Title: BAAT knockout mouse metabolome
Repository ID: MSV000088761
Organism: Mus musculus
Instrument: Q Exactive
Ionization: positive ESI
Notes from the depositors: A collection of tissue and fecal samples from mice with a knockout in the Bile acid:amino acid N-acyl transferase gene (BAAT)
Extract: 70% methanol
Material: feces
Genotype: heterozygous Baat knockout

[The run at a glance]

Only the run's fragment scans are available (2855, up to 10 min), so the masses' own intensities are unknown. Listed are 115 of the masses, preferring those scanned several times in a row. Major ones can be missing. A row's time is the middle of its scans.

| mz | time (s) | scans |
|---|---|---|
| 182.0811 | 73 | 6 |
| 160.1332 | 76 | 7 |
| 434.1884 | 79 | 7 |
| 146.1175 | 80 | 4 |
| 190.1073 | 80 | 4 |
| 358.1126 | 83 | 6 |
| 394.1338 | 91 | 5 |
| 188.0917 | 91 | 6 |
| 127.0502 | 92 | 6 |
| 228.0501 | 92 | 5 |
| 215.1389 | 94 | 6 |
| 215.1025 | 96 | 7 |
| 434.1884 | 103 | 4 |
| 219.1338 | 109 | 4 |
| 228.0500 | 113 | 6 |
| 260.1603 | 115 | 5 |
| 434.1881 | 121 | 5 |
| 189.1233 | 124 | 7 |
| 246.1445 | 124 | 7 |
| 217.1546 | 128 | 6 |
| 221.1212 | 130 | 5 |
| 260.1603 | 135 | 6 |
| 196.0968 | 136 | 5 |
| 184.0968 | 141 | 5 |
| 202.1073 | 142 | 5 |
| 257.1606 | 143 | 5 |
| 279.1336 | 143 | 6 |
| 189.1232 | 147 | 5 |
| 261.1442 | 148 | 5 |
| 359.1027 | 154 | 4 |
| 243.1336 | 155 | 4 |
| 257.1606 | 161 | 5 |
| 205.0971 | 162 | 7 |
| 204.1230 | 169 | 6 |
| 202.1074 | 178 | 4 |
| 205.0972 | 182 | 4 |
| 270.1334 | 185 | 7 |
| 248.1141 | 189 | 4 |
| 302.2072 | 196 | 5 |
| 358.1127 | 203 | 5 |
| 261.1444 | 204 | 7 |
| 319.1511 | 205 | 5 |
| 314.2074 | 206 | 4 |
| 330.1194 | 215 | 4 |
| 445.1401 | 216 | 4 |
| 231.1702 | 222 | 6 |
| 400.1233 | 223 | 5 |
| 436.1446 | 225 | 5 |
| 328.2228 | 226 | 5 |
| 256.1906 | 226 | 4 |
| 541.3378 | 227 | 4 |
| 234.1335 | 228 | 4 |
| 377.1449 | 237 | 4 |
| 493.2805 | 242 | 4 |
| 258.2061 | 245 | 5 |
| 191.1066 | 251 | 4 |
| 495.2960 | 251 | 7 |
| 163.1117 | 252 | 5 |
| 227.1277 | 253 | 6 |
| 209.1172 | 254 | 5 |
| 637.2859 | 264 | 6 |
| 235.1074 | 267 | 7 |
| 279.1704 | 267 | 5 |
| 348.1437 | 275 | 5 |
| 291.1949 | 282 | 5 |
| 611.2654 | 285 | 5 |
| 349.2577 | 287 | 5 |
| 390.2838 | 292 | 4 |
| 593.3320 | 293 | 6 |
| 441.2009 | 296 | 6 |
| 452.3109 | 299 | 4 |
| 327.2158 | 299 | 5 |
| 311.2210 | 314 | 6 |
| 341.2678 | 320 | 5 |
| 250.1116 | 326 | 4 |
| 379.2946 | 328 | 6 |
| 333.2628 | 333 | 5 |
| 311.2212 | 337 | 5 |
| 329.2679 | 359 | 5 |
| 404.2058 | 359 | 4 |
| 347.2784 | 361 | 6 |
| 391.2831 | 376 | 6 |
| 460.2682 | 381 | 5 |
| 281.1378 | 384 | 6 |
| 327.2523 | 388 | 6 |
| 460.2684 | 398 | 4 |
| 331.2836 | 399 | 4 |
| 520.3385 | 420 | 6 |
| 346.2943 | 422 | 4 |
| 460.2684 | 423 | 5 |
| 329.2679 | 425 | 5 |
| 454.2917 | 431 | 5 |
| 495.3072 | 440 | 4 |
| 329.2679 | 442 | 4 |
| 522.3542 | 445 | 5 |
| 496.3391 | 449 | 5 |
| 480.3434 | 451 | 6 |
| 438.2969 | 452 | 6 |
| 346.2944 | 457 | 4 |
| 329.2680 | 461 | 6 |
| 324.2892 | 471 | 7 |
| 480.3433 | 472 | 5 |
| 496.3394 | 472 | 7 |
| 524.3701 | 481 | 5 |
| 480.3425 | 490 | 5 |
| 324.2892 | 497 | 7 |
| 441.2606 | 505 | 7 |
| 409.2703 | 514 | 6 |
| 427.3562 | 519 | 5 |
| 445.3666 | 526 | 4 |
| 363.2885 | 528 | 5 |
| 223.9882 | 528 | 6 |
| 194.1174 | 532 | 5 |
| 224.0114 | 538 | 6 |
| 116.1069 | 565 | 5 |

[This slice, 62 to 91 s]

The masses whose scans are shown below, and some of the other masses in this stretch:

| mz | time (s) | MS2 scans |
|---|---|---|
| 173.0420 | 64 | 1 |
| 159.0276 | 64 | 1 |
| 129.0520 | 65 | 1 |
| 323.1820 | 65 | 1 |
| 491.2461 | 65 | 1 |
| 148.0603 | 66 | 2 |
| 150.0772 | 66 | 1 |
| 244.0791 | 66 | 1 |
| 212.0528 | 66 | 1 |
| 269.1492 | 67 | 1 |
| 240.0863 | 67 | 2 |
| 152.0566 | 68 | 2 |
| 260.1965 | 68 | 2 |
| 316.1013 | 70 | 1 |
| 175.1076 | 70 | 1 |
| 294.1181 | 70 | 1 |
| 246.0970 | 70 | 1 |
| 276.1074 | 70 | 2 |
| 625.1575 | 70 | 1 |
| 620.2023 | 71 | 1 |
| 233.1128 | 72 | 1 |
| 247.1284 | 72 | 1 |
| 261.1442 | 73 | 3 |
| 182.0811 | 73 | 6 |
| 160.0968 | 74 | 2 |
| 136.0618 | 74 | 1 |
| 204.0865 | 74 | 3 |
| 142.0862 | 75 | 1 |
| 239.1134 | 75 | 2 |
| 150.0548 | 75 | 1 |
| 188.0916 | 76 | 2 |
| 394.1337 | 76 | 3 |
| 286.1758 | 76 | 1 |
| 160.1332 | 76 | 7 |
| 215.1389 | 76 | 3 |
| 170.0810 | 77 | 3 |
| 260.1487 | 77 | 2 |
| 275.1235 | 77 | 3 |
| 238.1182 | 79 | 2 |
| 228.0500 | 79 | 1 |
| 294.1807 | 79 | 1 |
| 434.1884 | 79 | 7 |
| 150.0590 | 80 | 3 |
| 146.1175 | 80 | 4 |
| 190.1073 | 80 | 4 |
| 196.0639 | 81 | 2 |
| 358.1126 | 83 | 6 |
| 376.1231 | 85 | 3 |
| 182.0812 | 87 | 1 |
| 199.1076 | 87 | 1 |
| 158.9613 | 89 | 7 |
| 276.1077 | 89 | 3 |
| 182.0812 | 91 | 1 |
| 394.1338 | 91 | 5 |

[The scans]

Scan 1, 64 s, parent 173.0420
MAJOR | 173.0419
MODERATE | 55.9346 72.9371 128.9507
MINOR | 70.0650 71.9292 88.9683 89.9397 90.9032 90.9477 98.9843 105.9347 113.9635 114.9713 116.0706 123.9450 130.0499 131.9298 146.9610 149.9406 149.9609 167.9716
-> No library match. Formula: undetermined.

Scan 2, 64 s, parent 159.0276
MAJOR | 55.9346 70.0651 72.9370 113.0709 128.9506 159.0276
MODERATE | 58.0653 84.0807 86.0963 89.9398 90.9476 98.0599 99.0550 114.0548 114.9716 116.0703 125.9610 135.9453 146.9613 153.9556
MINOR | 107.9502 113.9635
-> Best ion formula, uncertain: C5H4N4NaO+. Possibly formed in the source. Some main peaks are unassigned, so the spectrum may be mixed.

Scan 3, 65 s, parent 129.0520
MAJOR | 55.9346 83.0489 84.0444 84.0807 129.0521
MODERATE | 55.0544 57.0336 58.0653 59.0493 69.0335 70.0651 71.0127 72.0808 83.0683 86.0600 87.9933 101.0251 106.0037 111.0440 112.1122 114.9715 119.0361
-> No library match. Formula: undetermined. Fragments with one fitting formula: 84.0444 C4H6NO+, 71.0127 C3H3O2+, 59.0493 C3H7O+, 57.0336 C3H5O+.

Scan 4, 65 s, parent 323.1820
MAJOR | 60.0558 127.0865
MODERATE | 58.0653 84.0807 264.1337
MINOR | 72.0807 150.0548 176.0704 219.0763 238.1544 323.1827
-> Best ion formula, uncertain: C14H23N6O3+.
Peak assignments:
  58.0653: C3H8N+
  84.0807: C5H10N+
  127.0865: C6H11N2O+
  150.0548: C8H8NO2+
  238.1544: C12H20N3O2+
  264.1337: C13H18N3O3+
  323.1827: C14H23N6O3+ (precursor)

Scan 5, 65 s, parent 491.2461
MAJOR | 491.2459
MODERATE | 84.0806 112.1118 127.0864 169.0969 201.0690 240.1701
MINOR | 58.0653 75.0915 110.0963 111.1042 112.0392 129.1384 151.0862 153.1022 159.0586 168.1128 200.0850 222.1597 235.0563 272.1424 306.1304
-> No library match. Formula: undetermined. Fragments with one fitting formula: 169.0969 C8H13N2O2+, 168.1128 C8H14N3O+, 153.1022 C8H13N2O+, 151.0862 C8H11N2O+, 129.1384 C7H17N2+, 127.0864 C6H11N2O+, 112.1118 C7H14N+, 112.0392 C5H6NO2+, 110.0963 C7H12N+, 84.0806 C5H10N+, 75.0915 C3H11N2+, 58.0653 C3H8N+.

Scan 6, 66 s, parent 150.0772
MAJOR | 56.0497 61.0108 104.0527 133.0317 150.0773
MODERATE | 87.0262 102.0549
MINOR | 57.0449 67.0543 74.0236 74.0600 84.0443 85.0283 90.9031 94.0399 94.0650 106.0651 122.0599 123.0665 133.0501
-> Likely CNc1ncnc2nc[nH]c12 (C6H7N5, [M+H]+).

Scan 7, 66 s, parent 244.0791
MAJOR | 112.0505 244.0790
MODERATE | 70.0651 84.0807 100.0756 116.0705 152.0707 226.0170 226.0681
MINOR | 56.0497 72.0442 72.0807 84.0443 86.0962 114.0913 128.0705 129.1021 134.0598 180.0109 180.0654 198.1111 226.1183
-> Composition C8H15NNaO6+; not identified further. This ion alone may not settle the call.
Peak assignments:
  70.0651: C4H8N+
  72.0807: C4H10N+
  84.0443: C4H6NO+
  84.0807: C5H10N+
  86.0962: C5H12N+
  100.0756: C5H10NO+
  114.0913: C6H12NO+
  116.0705: C5H10NO2+
  134.0598: C8H8NO+
  152.0707: C8H10NO2+
  226.0681: C8H13NNaO5+
  244.0790: C8H15NNaO6+ (precursor)

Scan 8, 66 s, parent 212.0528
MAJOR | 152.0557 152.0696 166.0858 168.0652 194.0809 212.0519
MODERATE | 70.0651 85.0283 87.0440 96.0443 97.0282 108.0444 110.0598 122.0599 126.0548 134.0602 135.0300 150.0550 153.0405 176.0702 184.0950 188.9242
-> Composition C7H11NNaO5+; not identified further. This ion alone may not settle the call.

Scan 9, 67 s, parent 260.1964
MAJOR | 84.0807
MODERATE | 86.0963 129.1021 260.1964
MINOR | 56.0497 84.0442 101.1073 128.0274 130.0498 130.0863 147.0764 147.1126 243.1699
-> Tentatively H-Lys-Leu-OH, CC(C)CC(NC(=O)C(N)CCCCN)C(=O)O or a related isomer (C12H25N3O3, [M+H]+).
Peak assignments:
  84.0807: C5H10N+
  86.0963: C5H12N+
  129.1021: C6H13N2O+
  130.0498: C5H8NO3+
  147.0764: C5H11N2O3+
  147.1126: C6H15N2O2+
  243.1699: C12H23N2O3+
  260.1964: C12H26N3O3+ (precursor)

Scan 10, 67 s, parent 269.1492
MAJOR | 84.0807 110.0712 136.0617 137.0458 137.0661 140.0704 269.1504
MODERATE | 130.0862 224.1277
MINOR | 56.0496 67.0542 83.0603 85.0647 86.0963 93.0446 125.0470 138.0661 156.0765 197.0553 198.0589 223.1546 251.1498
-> Best ion formula, uncertain: C13H21N2O4+. Possibly formed in the source.

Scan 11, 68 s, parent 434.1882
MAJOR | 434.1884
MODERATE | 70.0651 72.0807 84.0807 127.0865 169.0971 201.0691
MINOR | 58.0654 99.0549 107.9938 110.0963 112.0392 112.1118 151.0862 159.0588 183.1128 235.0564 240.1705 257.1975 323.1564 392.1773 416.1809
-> C17H32N5O4S2+; most likely C17H31N5O4S2 as [M+H]+. No structure assigned. Likely class: Carboxylic acids and derivatives.
Peak assignments:
  58.0654: C3H8N+
  70.0651: C4H8N+
  72.0807: C4H10N+
  84.0807: C5H10N+
  99.0549: C4H7N2O+
  107.9938: C2H6NS2+
  110.0963: C7H12N+
  112.0392: C5H6NO2+
  112.1118: C7H14N+
  127.0865: C6H11N2O+
  151.0862: C8H11N2O+
  159.0588: C6H11N2OS+
  169.0971: C8H13N2O2+
  183.1128: C9H15N2O2+
  240.1705: C12H22N3O2+
  257.1975: C12H25N4O2+
  323.1564: C12H27N4O2S2+
  392.1773: C15H30N5O3S2+
  434.1884: C17H32N5O4S2+ (precursor)

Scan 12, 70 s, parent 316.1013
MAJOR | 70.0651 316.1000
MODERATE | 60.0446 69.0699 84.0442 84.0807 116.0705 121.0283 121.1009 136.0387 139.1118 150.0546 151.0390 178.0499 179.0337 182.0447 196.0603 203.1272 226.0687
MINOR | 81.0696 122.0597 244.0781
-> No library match. Tentative formulas, best first: C13H18NO8+ 0.88. The first would be C13H17NO8 as [M+H]+. If C13H18NO8+: peaks explained: 196.0603 C9H10NO4+, 182.0447 C8H8NO4+, 179.0337 C9H7O4+, 178.0499 C9H8NO3+, 151.0390 C8H7O3+, 150.0546 C8H8NO2+, 139.1118 C9H15O+, 136.0387 C7H6NO2+, 122.0597 C7H8NO+, 121.1009 C9H13+, 121.0283 C7H5O2+, 116.0705 C5H10NO2+, 84.0807 C5H10N+, 84.0442 C4H6NO+, 81.0696 C6H9+, 70.0651 C4H8N+, 69.0699 C5H9+, 60.0446 C2H6NO+. Mass differences fit C6H12O6 to 136.0387.

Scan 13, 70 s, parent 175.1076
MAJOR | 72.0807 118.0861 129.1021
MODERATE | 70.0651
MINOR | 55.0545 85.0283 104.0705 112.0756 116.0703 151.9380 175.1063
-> Tentatively Gly-Val, CC(C)C(NC(=O)CN)C(=O)O or a related isomer (C7H14N2O3, [M+H]+). Likely class: Carboxylic acids and derivatives.
Peak assignments:
  55.0545: C4H7+
  70.0651: C4H8N+
  72.0807: C4H10N+
  104.0705: C4H10NO2+
  112.0756: C6H10NO+
  118.0861: C5H12NO2+
  129.1021: C6H13N2O+
  175.1063: C7H15N2O3+ (precursor)

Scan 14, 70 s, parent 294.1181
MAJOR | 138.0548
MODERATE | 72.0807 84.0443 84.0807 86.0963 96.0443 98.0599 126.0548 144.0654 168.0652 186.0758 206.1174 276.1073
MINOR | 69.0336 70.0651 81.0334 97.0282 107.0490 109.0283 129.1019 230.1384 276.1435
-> Tentatively N-Acetylmuramic Acid, CC(=O)NC1C(O)OC(CO)C(O)C1OC(C)C(=O)O (C11H19NO8, [M+H]+). Likely class: Organooxygen compounds.
Peak assignments:
  70.0651: C4H8N+
  72.0807: C4H10N+
  81.0334: C5H5O+
  84.0443: C4H6NO+
  84.0807: C5H10N+
  86.0963: C5H12N+
  96.0443: C5H6NO+
  97.0282: C5H5O2+
  98.0599: C5H8NO+
  107.0490: C7H7O+
  109.0283: C6H5O2+
  126.0548: C6H8NO2+
  138.0548: C7H8NO2+
  144.0654: C6H10NO3+
  168.0652: C8H10NO3+
  186.0758: C8H12NO4+
  276.1073: C11H18NO7+
Candidates for C11H19NO8 [M+H]+, with the chance of each:
  N-Acetylmuramic Acid, CC(=O)NC1C(O)OC(CO)C(O)C1OC(C)C(=O)O, p=67%
  something else, p=33%

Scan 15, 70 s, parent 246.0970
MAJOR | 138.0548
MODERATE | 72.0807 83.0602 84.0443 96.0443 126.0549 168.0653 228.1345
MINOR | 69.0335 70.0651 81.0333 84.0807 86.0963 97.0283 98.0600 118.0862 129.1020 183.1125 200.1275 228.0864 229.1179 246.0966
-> Best ion formula, uncertain: C10H16NO6+.
Peak assignments:
  69.0335: C4H5O+
  72.0807: C4H10N+
  84.0443: C4H6NO+
  84.0807: C5H10N+
  86.0963: C5H12N+
  96.0443: C5H6NO+
  98.0600: C5H8NO+
  118.0862: C5H12NO2+
  126.0549: C6H8NO2+
  138.0548: C7H8NO2+
  168.0653: C8H10NO3+
  246.0966: C10H16NO6+ (precursor)

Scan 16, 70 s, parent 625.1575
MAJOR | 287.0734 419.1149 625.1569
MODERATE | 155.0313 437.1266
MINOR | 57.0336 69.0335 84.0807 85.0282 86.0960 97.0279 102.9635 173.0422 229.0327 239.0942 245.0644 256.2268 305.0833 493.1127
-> C22H34NaO19+; most likely C22H34O19 as [M+Na]+. No structure assigned. Likely class: Organooxygen compounds.
Peak assignments:
  155.0313: C5H8NaO4+
  173.0422: C5H10NaO5+
  287.0734: C10H16NaO8+
  305.0833: C10H18NaO9+
  419.1149: C15H24NaO12+
  625.1569: C22H34NaO19+ (precursor)
Candidates for C22H34O19 [M+Na]+, with the chance of each:
  Ribocitrin, O=C(O)CCC(CC(=O)O)(OC1OC(CO)C(OC2OC(CO)C(O)C2OC2OC(CO)C(O)C2O)C1O)C(=O)O, p=46%
  O=C(O)CCC(CC(=O)O)(OC1OC(CO)C(OC2OC(CO)C(O)C2O)C1OC1OC(CO)C(O)C1O)C(=O)O, p=18%
  something else, p=36%

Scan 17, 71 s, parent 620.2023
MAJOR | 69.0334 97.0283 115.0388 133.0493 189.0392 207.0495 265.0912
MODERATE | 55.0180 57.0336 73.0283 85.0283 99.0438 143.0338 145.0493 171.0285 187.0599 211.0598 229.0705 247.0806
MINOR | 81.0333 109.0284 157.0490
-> Comes out with scan 16, and the two masses fit one molecule, C22H34O19, as [M+Na]+ there and [M+NH4]+ here. So this ion is probably C22H38NO19+.
Peak assignments:
  55.0180: C3H3O+
  57.0336: C3H5O+
  69.0334: C4H5O+
  73.0283: C3H5O2+
  81.0333: C5H5O+
  85.0283: C4H5O2+
  97.0283: C5H5O2+
  99.0438: C5H7O2+
  109.0284: C6H5O2+
  115.0388: C5H7O3+
  133.0493: C5H9O4+
  143.0338: C6H7O4+
  145.0493: C6H9O4+
  157.0490: C7H9O4+
  171.0285: C7H7O5+
  187.0599: C8H11O5+
  189.0392: C7H9O6+
  207.0495: C7H11O7+
  211.0598: C10H11O5+
  229.0705: C10H13O6+
  247.0806: C10H15O7+
  265.0912: C10H17O8+
Candidates for C22H34O19 [M+NH4]+, with the chance of each:
  Ribocitrin, O=C(O)CCC(CC(=O)O)(OC1OC(CO)C(OC2OC(CO)C(O)C2OC2OC(CO)C(O)C2O)C1O)C(=O)O, p=43%
  O=C(O)CCC(CC(=O)O)(OC1OC(CO)C(OC2OC(CO)C(O)C2O)C1OC1OC(CO)C(O)C1O)C(=O)O, p=11%
  something else, p=46%

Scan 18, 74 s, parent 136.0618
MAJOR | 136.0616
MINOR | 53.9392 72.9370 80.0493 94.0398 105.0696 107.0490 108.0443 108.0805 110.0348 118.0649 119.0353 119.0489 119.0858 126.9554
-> Composition C5H6N5+; not identified further.

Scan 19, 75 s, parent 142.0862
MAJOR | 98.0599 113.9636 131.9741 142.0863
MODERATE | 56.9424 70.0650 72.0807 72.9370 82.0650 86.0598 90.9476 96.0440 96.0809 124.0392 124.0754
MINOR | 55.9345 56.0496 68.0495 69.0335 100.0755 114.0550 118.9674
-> Composition C7H12NO2+; not identified further.

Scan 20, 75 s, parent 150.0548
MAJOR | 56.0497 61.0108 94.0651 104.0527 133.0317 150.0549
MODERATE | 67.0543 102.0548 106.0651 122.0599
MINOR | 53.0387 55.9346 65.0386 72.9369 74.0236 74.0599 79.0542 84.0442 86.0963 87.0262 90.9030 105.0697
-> Composition C8H8NO2+; not identified further.

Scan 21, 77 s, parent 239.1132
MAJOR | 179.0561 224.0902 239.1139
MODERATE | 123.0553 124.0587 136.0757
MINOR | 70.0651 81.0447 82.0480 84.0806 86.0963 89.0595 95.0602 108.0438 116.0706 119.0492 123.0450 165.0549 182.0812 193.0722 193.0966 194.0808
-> C10H15N4O3+; most likely C10H14N4O3 as [M+H]+. No structure assigned.
Peak assignments:
  70.0651: C4H8N+
  81.0447: C4H5N2+
  84.0806: C5H10N+
  95.0602: C5H7N2+
  108.0438: C6H6NO+
  116.0706: C5H10NO2+
  123.0553: C6H7N2O+
  136.0757: C8H10NO+
  179.0561: C7H7N4O2+
  182.0812: C9H12NO3+
  193.0722: C8H9N4O2+
  224.0902: C9H12N4O3+•
  239.1139: C10H15N4O3+ (precursor)
Candidates for C10H14N4O3 [M+H]+, with the chance of each:
  CC1=Nc2c([nH]c(=O)[nH]c2=O)N(CCO)C1C, p=10%
  something else, p=90%

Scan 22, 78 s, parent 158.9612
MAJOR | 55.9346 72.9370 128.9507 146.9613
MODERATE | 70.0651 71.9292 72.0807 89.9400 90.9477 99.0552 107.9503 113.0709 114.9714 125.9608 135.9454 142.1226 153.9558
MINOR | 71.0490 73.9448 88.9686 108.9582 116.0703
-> Likely inorganic or metal-containing ion.

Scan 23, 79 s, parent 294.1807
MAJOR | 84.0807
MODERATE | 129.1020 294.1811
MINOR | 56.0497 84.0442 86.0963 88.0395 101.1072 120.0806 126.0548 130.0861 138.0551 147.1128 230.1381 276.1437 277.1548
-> Tentatively Lysylphenylalanine, NCCCCC(N)C(=O)NC(Cc1ccccc1)C(=O)O or a related isomer (C15H23N3O3, [M+H]+).
Peak assignments:
  84.0807: C5H10N+
  120.0806: C8H10N+
  129.1020: C6H13N2O+
  138.0551: C7H8NO2+
  277.1548: C15H21N2O3+
  294.1811: C15H24N3O3+ (precursor)

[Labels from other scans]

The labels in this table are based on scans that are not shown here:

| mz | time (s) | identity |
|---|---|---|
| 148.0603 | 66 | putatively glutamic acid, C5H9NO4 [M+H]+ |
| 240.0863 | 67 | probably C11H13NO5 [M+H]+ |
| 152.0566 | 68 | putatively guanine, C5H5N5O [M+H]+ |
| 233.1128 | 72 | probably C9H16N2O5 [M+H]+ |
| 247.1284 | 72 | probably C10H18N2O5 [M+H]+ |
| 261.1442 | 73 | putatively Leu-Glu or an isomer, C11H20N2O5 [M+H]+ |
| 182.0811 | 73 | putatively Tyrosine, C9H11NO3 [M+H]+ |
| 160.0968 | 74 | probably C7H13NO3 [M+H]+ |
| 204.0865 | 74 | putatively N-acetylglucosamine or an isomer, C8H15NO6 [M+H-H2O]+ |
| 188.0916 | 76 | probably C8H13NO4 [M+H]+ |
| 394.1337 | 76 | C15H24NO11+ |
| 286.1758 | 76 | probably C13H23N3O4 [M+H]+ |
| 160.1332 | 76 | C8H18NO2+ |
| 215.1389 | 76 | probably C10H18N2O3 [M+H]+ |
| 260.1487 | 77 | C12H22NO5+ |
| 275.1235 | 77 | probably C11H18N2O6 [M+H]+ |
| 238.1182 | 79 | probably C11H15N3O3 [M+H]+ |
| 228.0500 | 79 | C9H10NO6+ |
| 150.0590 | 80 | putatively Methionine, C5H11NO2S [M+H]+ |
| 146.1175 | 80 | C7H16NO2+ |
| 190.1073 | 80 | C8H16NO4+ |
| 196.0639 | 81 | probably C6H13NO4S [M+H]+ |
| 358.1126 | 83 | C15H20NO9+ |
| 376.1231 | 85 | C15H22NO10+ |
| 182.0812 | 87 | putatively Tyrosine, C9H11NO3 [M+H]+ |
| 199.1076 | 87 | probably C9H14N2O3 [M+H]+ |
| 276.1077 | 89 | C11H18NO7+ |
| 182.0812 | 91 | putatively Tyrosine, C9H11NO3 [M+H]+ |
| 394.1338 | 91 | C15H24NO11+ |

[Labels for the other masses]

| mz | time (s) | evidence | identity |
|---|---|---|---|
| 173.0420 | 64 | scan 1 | unknown |
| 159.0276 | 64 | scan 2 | tentatively C5H4N4NaO+ (the spectrum may be mixed) |
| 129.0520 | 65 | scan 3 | unknown |
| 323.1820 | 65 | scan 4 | tentatively C14H23N6O3+ |
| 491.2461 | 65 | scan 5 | unknown |
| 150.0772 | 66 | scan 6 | likely CNc1ncnc2nc[nH]c12, C6H7N5 [M+H]+ |
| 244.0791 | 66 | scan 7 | probably C8H15NNaO6+ |
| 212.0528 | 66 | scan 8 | probably C7H11NNaO5+ |
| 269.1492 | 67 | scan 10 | tentatively C13H21N2O4+ |
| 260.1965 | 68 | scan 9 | tentatively H-Lys-Leu-OH or an isomer, C12H25N3O3 [M+H]+ |
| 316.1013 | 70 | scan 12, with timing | probably [M+Na]+ of the molecule that gives 294.1181 (tentatively N-Acetylmuramic Acid) |
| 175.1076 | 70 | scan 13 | tentatively Gly-Val or an isomer, C7H14N2O3 [M+H]+ |
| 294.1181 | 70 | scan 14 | tentatively N-Acetylmuramic Acid, C11H19NO8 [M+H]+ |
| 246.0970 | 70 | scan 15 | tentatively C10H16NO6+ |
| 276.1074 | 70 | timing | probably [M+H-H2O]+ of the molecule that gives 294.1181 (tentatively N-Acetylmuramic Acid) |
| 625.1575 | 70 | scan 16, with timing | probably [M+Na]+ of the molecule that gives 620.2023 (C22H34O19) |
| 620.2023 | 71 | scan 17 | probably C22H34O19 [M+NH4]+ |
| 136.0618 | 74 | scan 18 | probably C5H6N5+ |
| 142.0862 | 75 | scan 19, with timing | probably [M+H-H2O]+ of the molecule that gives 160.0968 (C7H13NO3) |
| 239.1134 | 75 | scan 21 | probably C10H14N4O3 [M+H]+ |
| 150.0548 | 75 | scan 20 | probably C8H8NO2+ |
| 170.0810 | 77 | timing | probably [M+H-H2O]+ of the molecule that gives 188.0916 (C8H13NO4) |
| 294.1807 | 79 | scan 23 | tentatively Lysylphenylalanine or an isomer, C15H23N3O3 [M+H]+ |
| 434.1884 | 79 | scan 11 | probably C17H31N5O4S2 [M+H]+ |
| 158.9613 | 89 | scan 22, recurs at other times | probably an inorganic or metal-containing ion (perhaps background, or a peak's tail) |

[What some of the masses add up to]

- At 70 s, 3 masses probably come from one molecule, tentatively N-Acetylmuramic Acid (C11H19NO8): 294.1181 [M+H]+, 316.1013 [M+Na]+ and 276.1074 [M+H-H2O]+.
- At 71 s, 2 masses probably come from one molecule, C22H34O19: 620.2023 [M+NH4]+ and 625.1575 [M+Na]+.
- At 74 s, 2 masses probably come from one molecule, C7H13NO3: 160.0968 [M+H]+ and 142.0862 [M+H-H2O]+.
- At 76 s, 2 masses probably come from one molecule, C8H13NO4: 188.0916 [M+H]+ and 170.0810 [M+H-H2O]+.